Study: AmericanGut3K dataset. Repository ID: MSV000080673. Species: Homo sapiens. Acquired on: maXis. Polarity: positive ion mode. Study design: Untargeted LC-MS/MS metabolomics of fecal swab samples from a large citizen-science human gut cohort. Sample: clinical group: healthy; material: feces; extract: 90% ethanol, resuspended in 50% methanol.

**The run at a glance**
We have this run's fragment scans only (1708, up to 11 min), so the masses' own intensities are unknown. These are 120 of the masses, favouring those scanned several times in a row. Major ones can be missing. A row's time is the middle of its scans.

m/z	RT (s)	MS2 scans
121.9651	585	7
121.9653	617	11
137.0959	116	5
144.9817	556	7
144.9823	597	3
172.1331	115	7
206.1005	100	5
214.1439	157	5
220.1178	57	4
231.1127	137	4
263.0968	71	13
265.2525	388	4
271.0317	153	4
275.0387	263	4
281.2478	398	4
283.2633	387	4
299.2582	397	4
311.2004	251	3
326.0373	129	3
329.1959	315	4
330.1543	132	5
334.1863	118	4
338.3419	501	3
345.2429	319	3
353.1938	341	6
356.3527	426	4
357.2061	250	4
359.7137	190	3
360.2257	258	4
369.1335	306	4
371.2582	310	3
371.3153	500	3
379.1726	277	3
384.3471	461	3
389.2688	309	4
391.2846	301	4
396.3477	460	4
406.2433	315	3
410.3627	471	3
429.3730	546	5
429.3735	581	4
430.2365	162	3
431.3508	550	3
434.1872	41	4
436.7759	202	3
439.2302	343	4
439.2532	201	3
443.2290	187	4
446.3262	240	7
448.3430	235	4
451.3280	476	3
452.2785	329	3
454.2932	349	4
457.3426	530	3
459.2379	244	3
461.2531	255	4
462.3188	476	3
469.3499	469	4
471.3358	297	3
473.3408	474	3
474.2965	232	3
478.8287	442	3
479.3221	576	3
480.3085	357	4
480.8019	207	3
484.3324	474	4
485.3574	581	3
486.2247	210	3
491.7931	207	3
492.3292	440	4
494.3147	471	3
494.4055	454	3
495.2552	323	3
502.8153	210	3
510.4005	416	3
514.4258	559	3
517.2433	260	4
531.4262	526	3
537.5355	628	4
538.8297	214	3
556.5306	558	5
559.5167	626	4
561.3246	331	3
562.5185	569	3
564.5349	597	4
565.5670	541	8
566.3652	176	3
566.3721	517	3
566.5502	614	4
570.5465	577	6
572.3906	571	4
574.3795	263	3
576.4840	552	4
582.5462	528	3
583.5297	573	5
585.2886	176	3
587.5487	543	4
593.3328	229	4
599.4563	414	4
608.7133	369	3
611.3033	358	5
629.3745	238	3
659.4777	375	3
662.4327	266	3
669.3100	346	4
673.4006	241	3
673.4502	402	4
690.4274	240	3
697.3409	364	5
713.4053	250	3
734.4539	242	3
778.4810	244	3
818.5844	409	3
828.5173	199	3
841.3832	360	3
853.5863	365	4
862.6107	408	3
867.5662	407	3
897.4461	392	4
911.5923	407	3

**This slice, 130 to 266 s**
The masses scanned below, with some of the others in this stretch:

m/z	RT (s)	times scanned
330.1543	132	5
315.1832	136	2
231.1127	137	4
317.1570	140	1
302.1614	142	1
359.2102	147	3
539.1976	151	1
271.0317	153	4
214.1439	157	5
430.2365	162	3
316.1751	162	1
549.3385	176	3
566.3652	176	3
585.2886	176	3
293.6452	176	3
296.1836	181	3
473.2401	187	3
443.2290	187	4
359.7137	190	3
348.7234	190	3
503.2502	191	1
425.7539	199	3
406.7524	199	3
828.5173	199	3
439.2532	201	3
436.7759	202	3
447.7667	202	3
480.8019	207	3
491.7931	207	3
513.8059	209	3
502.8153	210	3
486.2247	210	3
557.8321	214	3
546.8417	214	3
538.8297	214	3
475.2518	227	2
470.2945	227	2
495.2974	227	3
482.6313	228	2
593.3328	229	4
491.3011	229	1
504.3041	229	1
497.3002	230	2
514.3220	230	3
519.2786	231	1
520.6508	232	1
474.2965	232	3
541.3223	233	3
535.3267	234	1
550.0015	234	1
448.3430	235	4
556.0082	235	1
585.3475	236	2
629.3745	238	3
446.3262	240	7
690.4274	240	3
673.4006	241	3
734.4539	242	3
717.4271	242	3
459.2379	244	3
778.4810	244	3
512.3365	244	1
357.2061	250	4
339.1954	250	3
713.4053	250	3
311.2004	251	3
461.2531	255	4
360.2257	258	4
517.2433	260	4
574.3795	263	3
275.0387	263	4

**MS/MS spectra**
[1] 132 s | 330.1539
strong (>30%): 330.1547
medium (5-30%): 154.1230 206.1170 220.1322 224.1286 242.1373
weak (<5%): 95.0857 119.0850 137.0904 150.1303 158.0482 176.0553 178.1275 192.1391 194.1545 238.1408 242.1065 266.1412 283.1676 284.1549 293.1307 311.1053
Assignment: Tentative composition C15H24NO7+.
Fragment ions:
- m/z 95.0857 C7H11+
- m/z 119.0850 C9H11+
- m/z 154.1230 C9H16NO+
- m/z 176.0553 C6H10NO5+
- m/z 194.1545 C12H20NO+
- m/z 206.1170 C12H16NO2+
- m/z 220.1322 C13H18NO2+
- m/z 224.1286 C12H18NO3+
- m/z 330.1547 C15H24NO7+ precursor

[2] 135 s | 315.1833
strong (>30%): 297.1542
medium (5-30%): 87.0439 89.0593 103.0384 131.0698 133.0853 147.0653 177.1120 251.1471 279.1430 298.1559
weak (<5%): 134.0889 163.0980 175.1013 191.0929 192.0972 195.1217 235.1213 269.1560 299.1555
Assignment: Probably not a sample metabolite as such: magnesium adduct ion, MgC15H31O3S+.

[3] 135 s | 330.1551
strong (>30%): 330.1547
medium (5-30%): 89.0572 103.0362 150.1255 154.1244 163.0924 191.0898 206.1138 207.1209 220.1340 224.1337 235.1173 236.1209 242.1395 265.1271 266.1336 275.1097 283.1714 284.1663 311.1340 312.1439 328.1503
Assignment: Tentative composition C15H24NO7+. This scan alone may not settle the call.

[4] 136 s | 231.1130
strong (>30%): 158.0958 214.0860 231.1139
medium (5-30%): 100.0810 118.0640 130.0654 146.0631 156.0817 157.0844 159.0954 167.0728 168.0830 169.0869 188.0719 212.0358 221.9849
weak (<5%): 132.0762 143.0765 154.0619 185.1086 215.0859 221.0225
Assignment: Likely Tetrahydroharman-3-carboxylic acid, CC1NC(C(=O)O)Cc2c1[nH]c1ccccc21 (C13H14N2O2, [M+H]+). Class: Harmala alkaloids. This scan alone may not settle the call.
Fragment ions:
- m/z 118.0640 C8H8N+
- m/z 130.0654 C9H8N+ indolylmethyl (quinolinium)
- m/z 158.0958 C11H12N+
- m/z 214.0860 C13H12NO2+
- m/z 231.1139 C13H15N2O2+ precursor
Possible structures for C13H14N2O2 [M+H]+ (probability):
- 0.80 Tetrahydroharman-3-carboxylic acid, CC1NC(C(=O)O)Cc2c1[nH]c1ccccc21
- 0.20 not listed

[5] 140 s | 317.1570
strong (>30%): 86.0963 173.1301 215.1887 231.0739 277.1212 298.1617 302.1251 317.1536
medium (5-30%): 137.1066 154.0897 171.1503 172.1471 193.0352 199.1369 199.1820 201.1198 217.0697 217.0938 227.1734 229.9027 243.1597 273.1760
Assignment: Small ions: 137.1066 C8H13N2+, 86.0963 C5H12N+. Formula: undetermined. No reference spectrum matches.

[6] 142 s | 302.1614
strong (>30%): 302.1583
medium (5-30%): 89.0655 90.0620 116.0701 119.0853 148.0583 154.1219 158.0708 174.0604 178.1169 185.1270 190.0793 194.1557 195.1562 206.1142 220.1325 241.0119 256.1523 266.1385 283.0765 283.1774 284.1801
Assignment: Small ions: 158.0708 C9H8N3+, 119.0853 C9H11+, 116.0701 C5H10NO2+. Formula: undetermined. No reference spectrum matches.

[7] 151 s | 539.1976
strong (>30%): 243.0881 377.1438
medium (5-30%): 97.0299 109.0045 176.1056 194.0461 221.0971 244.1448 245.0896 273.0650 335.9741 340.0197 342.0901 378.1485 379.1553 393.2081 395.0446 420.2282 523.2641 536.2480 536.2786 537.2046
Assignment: Tentative composition C23H31N4O11+.
Fragment ions:
- m/z 243.0881 C12H11N4O2+
- m/z 244.1448 C14H18N3O+
- m/z 273.0650 C17H9N2O2+
Possible structures for C23H30N4O11 [M+H]+ (probability):
- 0.10 Cc1cc2nc3c(=O)[nH]c(=O)nc-3n(CC(O)C(O)C(O)COC3OC(CO)C(O)C(O)C3O)c2cc1C
- 0.04 Cc1cc2nc3c(=O)[nH]c(=O)nc-3n(CCC(O)C(O)C(O)OC3OC(CO)C(O)C(O)C3O)c2cc1C
- 0.86 not listed

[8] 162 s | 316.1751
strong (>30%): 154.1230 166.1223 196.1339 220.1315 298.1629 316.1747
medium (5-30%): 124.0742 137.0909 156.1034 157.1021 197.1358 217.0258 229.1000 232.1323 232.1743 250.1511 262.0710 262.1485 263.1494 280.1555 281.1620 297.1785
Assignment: Likely formula C15H25NO6 ([M+H]+, ion C15H26NO6+). This scan alone may not settle the call.
Fragment ions:
- m/z 154.1230 C9H16NO+
- m/z 166.1223 C10H16NO+
- m/z 196.1339 C11H18NO2+
- m/z 232.1323 C14H18NO2+
- m/z 263.1494 C12H23O6+
- m/z 281.1620 C15H23NO4+•
- m/z 316.1747 C15H26NO6+ precursor
Possible structures for C15H25NO6 [M+H]+ (probability):
- 0.12 O=C(CN1CC2(CCCCC2)CC1=O)C(O)C(O)C(O)CO (in silico)
- 0.88 not listed

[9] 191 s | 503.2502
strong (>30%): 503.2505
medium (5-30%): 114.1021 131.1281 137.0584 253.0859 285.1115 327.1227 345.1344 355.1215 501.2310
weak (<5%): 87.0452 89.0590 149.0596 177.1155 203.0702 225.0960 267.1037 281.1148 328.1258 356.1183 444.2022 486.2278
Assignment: Tentative composition C25H35N4O7+.
Fragment ions:
- m/z 114.1021 C5H12N3+
- m/z 131.1281 C5H15N4+
- m/z 137.0584 C6H7N3O+•
- m/z 149.0596 C9H9O2+
- m/z 177.1155 C11H15NO+•
- m/z 203.0702 C12H11O3+
- m/z 225.0960 C8H17O7+
- m/z 253.0859 C16H13O3+
- m/z 267.1037 C20H13N+•
- m/z 281.1148 C16H15N3O2+•
- m/z 285.1115 C17H17O4+
- m/z 327.1227 C19H19O5+
- m/z 345.1344 C22H19NO3+•
- m/z 444.2022 C24H30NO7+
- m/z 503.2505 C25H35N4O7+ precursor

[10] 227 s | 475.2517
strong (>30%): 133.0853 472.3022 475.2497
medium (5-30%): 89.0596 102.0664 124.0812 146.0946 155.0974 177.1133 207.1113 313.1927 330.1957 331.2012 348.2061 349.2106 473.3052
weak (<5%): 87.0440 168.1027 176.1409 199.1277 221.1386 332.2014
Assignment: Tentative composition C21H40NaO10+. Another ion of the same compound would help confirm this.

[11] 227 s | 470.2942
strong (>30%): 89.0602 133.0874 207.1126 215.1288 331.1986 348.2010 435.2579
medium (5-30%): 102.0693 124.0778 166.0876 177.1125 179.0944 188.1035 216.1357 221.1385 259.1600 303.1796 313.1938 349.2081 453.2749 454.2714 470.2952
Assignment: Tentative composition C21H44NO10+. This scan alone may not settle the call.

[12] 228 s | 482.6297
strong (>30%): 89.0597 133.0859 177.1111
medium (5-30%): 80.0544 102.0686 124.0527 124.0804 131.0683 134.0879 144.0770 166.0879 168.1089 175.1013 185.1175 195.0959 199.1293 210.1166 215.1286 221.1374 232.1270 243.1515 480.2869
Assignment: Small ions: 133.0859 C6H13O3+, 89.0597 C4H9O2+. Formula: undetermined. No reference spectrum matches.

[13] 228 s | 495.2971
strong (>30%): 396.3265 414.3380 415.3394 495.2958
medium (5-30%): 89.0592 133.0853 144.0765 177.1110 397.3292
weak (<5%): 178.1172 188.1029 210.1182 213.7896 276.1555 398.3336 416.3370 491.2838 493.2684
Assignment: Tentative composition C28H39N4O4+. The call may need more than this one scan. Much of the strong signal is not assigned to this ion.

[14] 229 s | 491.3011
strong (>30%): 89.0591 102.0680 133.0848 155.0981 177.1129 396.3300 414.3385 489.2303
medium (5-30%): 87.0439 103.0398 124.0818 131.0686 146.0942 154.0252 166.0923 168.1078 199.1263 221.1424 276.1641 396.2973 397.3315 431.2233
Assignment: Tentative composition C28H43O7+. This scan alone may not settle the call.

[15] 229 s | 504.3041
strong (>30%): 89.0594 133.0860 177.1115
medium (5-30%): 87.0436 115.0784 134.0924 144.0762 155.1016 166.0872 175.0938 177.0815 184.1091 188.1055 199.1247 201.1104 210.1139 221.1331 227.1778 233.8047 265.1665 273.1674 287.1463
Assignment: Small ions: 144.0762 C5H10N3O2+, 133.0860 C6H13O3+, 89.0594 C4H9O2+, 87.0436 C4H7O2+. Formula: undetermined. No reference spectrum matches.

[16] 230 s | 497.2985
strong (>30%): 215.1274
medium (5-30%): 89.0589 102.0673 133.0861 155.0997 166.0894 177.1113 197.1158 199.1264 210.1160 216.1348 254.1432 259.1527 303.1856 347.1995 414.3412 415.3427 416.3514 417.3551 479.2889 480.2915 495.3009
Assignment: Neutral losses: H2O to 479.2889. Small ions: 133.0861 C6H13O3+. Formula: undetermined. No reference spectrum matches.

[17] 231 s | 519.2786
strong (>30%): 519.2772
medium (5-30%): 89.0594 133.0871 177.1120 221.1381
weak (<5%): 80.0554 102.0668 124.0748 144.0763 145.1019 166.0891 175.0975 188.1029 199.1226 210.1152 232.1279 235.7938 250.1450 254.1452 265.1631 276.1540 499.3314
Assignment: Tentative composition C25H43O11+. This scan alone may not settle the call.

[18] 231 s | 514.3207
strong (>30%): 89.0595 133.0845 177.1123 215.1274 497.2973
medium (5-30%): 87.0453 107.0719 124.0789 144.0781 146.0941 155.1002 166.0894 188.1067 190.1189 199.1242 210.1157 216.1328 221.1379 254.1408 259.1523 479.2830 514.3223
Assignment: Likely formula C23H44O11 ([M+NH4]+, ion C23H48NO11+).
Fragment ions:
- m/z 89.0595 C4H9O2+
- m/z 177.1123 C8H17O4+
- m/z 188.1067 C12H14NO+
- m/z 215.1274 C11H19O4+
- m/z 221.1379 C10H21O5+
- m/z 479.2830 C23H43O10+
- m/z 514.3223 C23H48NO11+ precursor
Possible structures for C23H44O11 [M+NH4]+ (probability):
- 0.18 O=C(O)CCCCCCCC(=O)OCCOCCOCCOCCOCCOCCOCCO (in silico)
- 0.82 not listed

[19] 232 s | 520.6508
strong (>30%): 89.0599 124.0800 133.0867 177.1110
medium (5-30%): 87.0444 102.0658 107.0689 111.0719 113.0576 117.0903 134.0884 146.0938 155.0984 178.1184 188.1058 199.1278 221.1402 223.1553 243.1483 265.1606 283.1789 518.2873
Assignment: Small ions: 102.0658 C3H8N3O+, 89.0599 C4H9O2+, 87.0444 C4H7O2+. Formula: undetermined. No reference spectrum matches.

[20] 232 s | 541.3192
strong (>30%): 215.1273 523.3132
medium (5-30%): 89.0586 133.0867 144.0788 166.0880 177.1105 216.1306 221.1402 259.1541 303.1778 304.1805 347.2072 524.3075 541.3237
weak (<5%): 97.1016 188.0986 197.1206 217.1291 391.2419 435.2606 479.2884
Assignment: Tentative composition C25H49O12+. This scan alone may not settle the call.
Fragment ions:
- m/z 97.1016 C7H13+
- m/z 133.0867 C6H13O3+
- m/z 215.1273 C11H19O4+
- m/z 259.1541 C13H23O5+
- m/z 347.2072 C17H31O7+
- m/z 541.3237 C25H49O12+ precursor
Possible structures for C25H48O12 [M+H]+ (probability):
- 0.12 C#CCOCCOCCOCCOCCOCCOCCOCCOCCOCCOCCOCCO
- 0.03 C=C(C)C(=O)OC(C)COCCOCCOCCOCCOCCOCCOCCOCCOCCO
- 0.85 not listed

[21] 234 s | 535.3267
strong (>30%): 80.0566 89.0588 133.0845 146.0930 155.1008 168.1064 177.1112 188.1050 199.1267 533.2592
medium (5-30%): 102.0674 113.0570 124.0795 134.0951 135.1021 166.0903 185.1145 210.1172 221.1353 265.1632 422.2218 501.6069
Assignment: Tentative composition C30H47O8+. Much of the strong signal is not assigned to this ion.

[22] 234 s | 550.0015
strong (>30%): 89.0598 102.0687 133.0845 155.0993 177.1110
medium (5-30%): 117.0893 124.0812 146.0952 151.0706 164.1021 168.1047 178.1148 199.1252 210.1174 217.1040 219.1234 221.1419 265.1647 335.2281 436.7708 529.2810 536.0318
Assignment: Small ions: 89.0598 C4H9O2+. Formula: undetermined. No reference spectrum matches.

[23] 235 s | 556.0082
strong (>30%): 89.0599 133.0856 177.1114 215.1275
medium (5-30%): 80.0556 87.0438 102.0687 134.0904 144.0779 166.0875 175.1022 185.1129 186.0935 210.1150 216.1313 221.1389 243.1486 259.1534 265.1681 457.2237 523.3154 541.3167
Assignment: Small ions: 133.0856 C6H13O3+, 89.0599 C4H9O2+, 87.0438 C4H7O2+. Formula: undetermined. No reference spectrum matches.

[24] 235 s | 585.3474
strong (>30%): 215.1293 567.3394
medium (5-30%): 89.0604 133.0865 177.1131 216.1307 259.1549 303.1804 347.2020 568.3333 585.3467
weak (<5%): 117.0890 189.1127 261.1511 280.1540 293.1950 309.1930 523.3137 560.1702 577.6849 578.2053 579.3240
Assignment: Tentative composition C27H53O13+. This scan alone may not settle the call.

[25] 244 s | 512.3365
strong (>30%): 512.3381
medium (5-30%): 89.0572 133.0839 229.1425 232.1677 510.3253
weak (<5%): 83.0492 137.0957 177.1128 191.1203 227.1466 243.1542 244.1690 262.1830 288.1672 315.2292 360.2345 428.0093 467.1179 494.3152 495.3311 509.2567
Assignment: Small ions: 137.0957 C9H13O+, 83.0492 C5H7O+. Formula: undetermined. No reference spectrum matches.

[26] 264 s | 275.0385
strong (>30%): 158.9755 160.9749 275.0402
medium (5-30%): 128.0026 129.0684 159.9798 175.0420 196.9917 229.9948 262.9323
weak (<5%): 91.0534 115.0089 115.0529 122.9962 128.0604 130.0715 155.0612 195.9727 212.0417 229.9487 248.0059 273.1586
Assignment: Ion formula C16H13Cl2+; adduct and structure open. This scan alone may not settle the call.
Fragment ions:
- m/z 158.9755 C7H5Cl2+
- m/z 196.9917 C10H7Cl2+
- m/z 275.0402 C16H13Cl2+ precursor

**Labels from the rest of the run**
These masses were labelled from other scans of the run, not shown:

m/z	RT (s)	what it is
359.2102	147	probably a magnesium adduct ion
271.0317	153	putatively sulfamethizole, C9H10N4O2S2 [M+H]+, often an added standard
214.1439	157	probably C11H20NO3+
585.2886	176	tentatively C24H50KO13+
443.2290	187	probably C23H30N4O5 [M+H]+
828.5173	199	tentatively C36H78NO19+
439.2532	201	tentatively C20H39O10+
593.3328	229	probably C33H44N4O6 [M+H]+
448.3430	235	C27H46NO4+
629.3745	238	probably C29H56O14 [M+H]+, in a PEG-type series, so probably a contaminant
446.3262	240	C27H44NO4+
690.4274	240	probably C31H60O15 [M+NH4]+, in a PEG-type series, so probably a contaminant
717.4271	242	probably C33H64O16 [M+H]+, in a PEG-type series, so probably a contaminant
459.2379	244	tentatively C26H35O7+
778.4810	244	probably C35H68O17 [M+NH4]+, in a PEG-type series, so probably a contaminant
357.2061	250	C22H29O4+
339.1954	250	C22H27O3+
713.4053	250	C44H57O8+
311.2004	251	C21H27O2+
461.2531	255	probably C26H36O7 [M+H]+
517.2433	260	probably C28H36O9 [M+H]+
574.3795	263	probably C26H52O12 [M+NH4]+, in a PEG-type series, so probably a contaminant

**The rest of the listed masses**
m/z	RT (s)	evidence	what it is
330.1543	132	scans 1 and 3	tentatively C15H24NO7+
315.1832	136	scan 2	probably a magnesium adduct ion
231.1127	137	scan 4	likely Tetrahydroharman-3-carboxylic acid, C13H14N2O2 [M+H]+
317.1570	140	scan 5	unlabelled
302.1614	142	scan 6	unlabelled
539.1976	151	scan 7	tentatively C23H31N4O11+
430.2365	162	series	probably an ethoxylated polymer, in a series with steps of C2H4O
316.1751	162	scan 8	probably C15H25NO6 [M+H]+
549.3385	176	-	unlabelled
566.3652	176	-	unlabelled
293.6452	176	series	probably an ethoxylated polymer, in a series with steps of C2H4O
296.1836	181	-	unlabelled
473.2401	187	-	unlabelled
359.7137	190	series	probably an ethoxylated polymer, in a series with steps of C2H4O
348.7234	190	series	probably an ethoxylated polymer, in a series with steps of C2H4O
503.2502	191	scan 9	tentatively C25H35N4O7+
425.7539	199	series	probably an ethoxylated polymer, in a series with steps of C2H4O
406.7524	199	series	probably an ethoxylated polymer, in a series with steps of C2H4O
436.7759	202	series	probably an ethoxylated polymer, in a series with steps of C2H4O
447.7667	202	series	probably an ethoxylated polymer, in a series with steps of C2H4O
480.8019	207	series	probably an ethoxylated polymer, in a series with steps of C2H4O
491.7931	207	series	probably an ethoxylated polymer, in a series with steps of C2H4O
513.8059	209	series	probably an ethoxylated polymer, in a series with steps of C2H4O
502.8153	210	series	probably an ethoxylated polymer, in a series with steps of C2H4O
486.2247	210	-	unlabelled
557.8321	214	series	probably an ethoxylated polymer, in a series with steps of C2H4O
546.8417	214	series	probably an ethoxylated polymer, in a series with steps of C2H4O
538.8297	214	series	probably an ethoxylated polymer, in a series with steps of C2H4O
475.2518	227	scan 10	tentatively C21H40NaO10+
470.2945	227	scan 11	tentatively C21H44NO10+
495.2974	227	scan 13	tentatively C28H39N4O4+ (the spectrum may be mixed)
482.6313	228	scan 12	unlabelled
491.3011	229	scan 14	tentatively C28H43O7+, in a PEG-type series, so probably a contaminant
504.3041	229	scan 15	unlabelled
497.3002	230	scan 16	unlabelled
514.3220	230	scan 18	probably C23H44O11 [M+NH4]+
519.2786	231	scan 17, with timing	tentatively C25H43O11+, though it may just be [M+Na]+ of the molecule that gives 514.3220 (C23H44O11)
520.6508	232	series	probably an ethoxylated polymer, in a series with steps of C2H4O
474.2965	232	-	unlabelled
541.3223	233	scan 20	tentatively C25H49O12+, in a PEG-type series, so probably a contaminant
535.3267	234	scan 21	tentatively C30H47O8+ (the spectrum may be mixed), in a PEG-type series, so probably a contaminant
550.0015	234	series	probably an ethoxylated polymer, in a series with steps of C2H4O
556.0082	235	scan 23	unlabelled
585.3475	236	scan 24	tentatively C27H53O13+, in a PEG-type series, so probably a contaminant
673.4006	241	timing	probably [M+H]+ of the molecule that gives 690.4274 (C31H60O15), in a PEG-type series, so probably a contaminant
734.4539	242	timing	probably [M+NH4]+ of the molecule that gives 717.4271 (C33H64O16), in a PEG-type series, so probably a contaminant
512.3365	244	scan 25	unlabelled
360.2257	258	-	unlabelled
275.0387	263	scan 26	probably C16H13Cl2+

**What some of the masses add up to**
- At 240 s, 2 masses probably come from one molecule, C31H60O15, in a PEG-type series, so probably a contaminant: 690.4274 [M+NH4]+ and 673.4006 [M+H]+.
- At 242 s, 2 masses probably come from one molecule, C33H64O16, in a PEG-type series, so probably a contaminant: 717.4271 [M+H]+ and 734.4539 [M+NH4]+.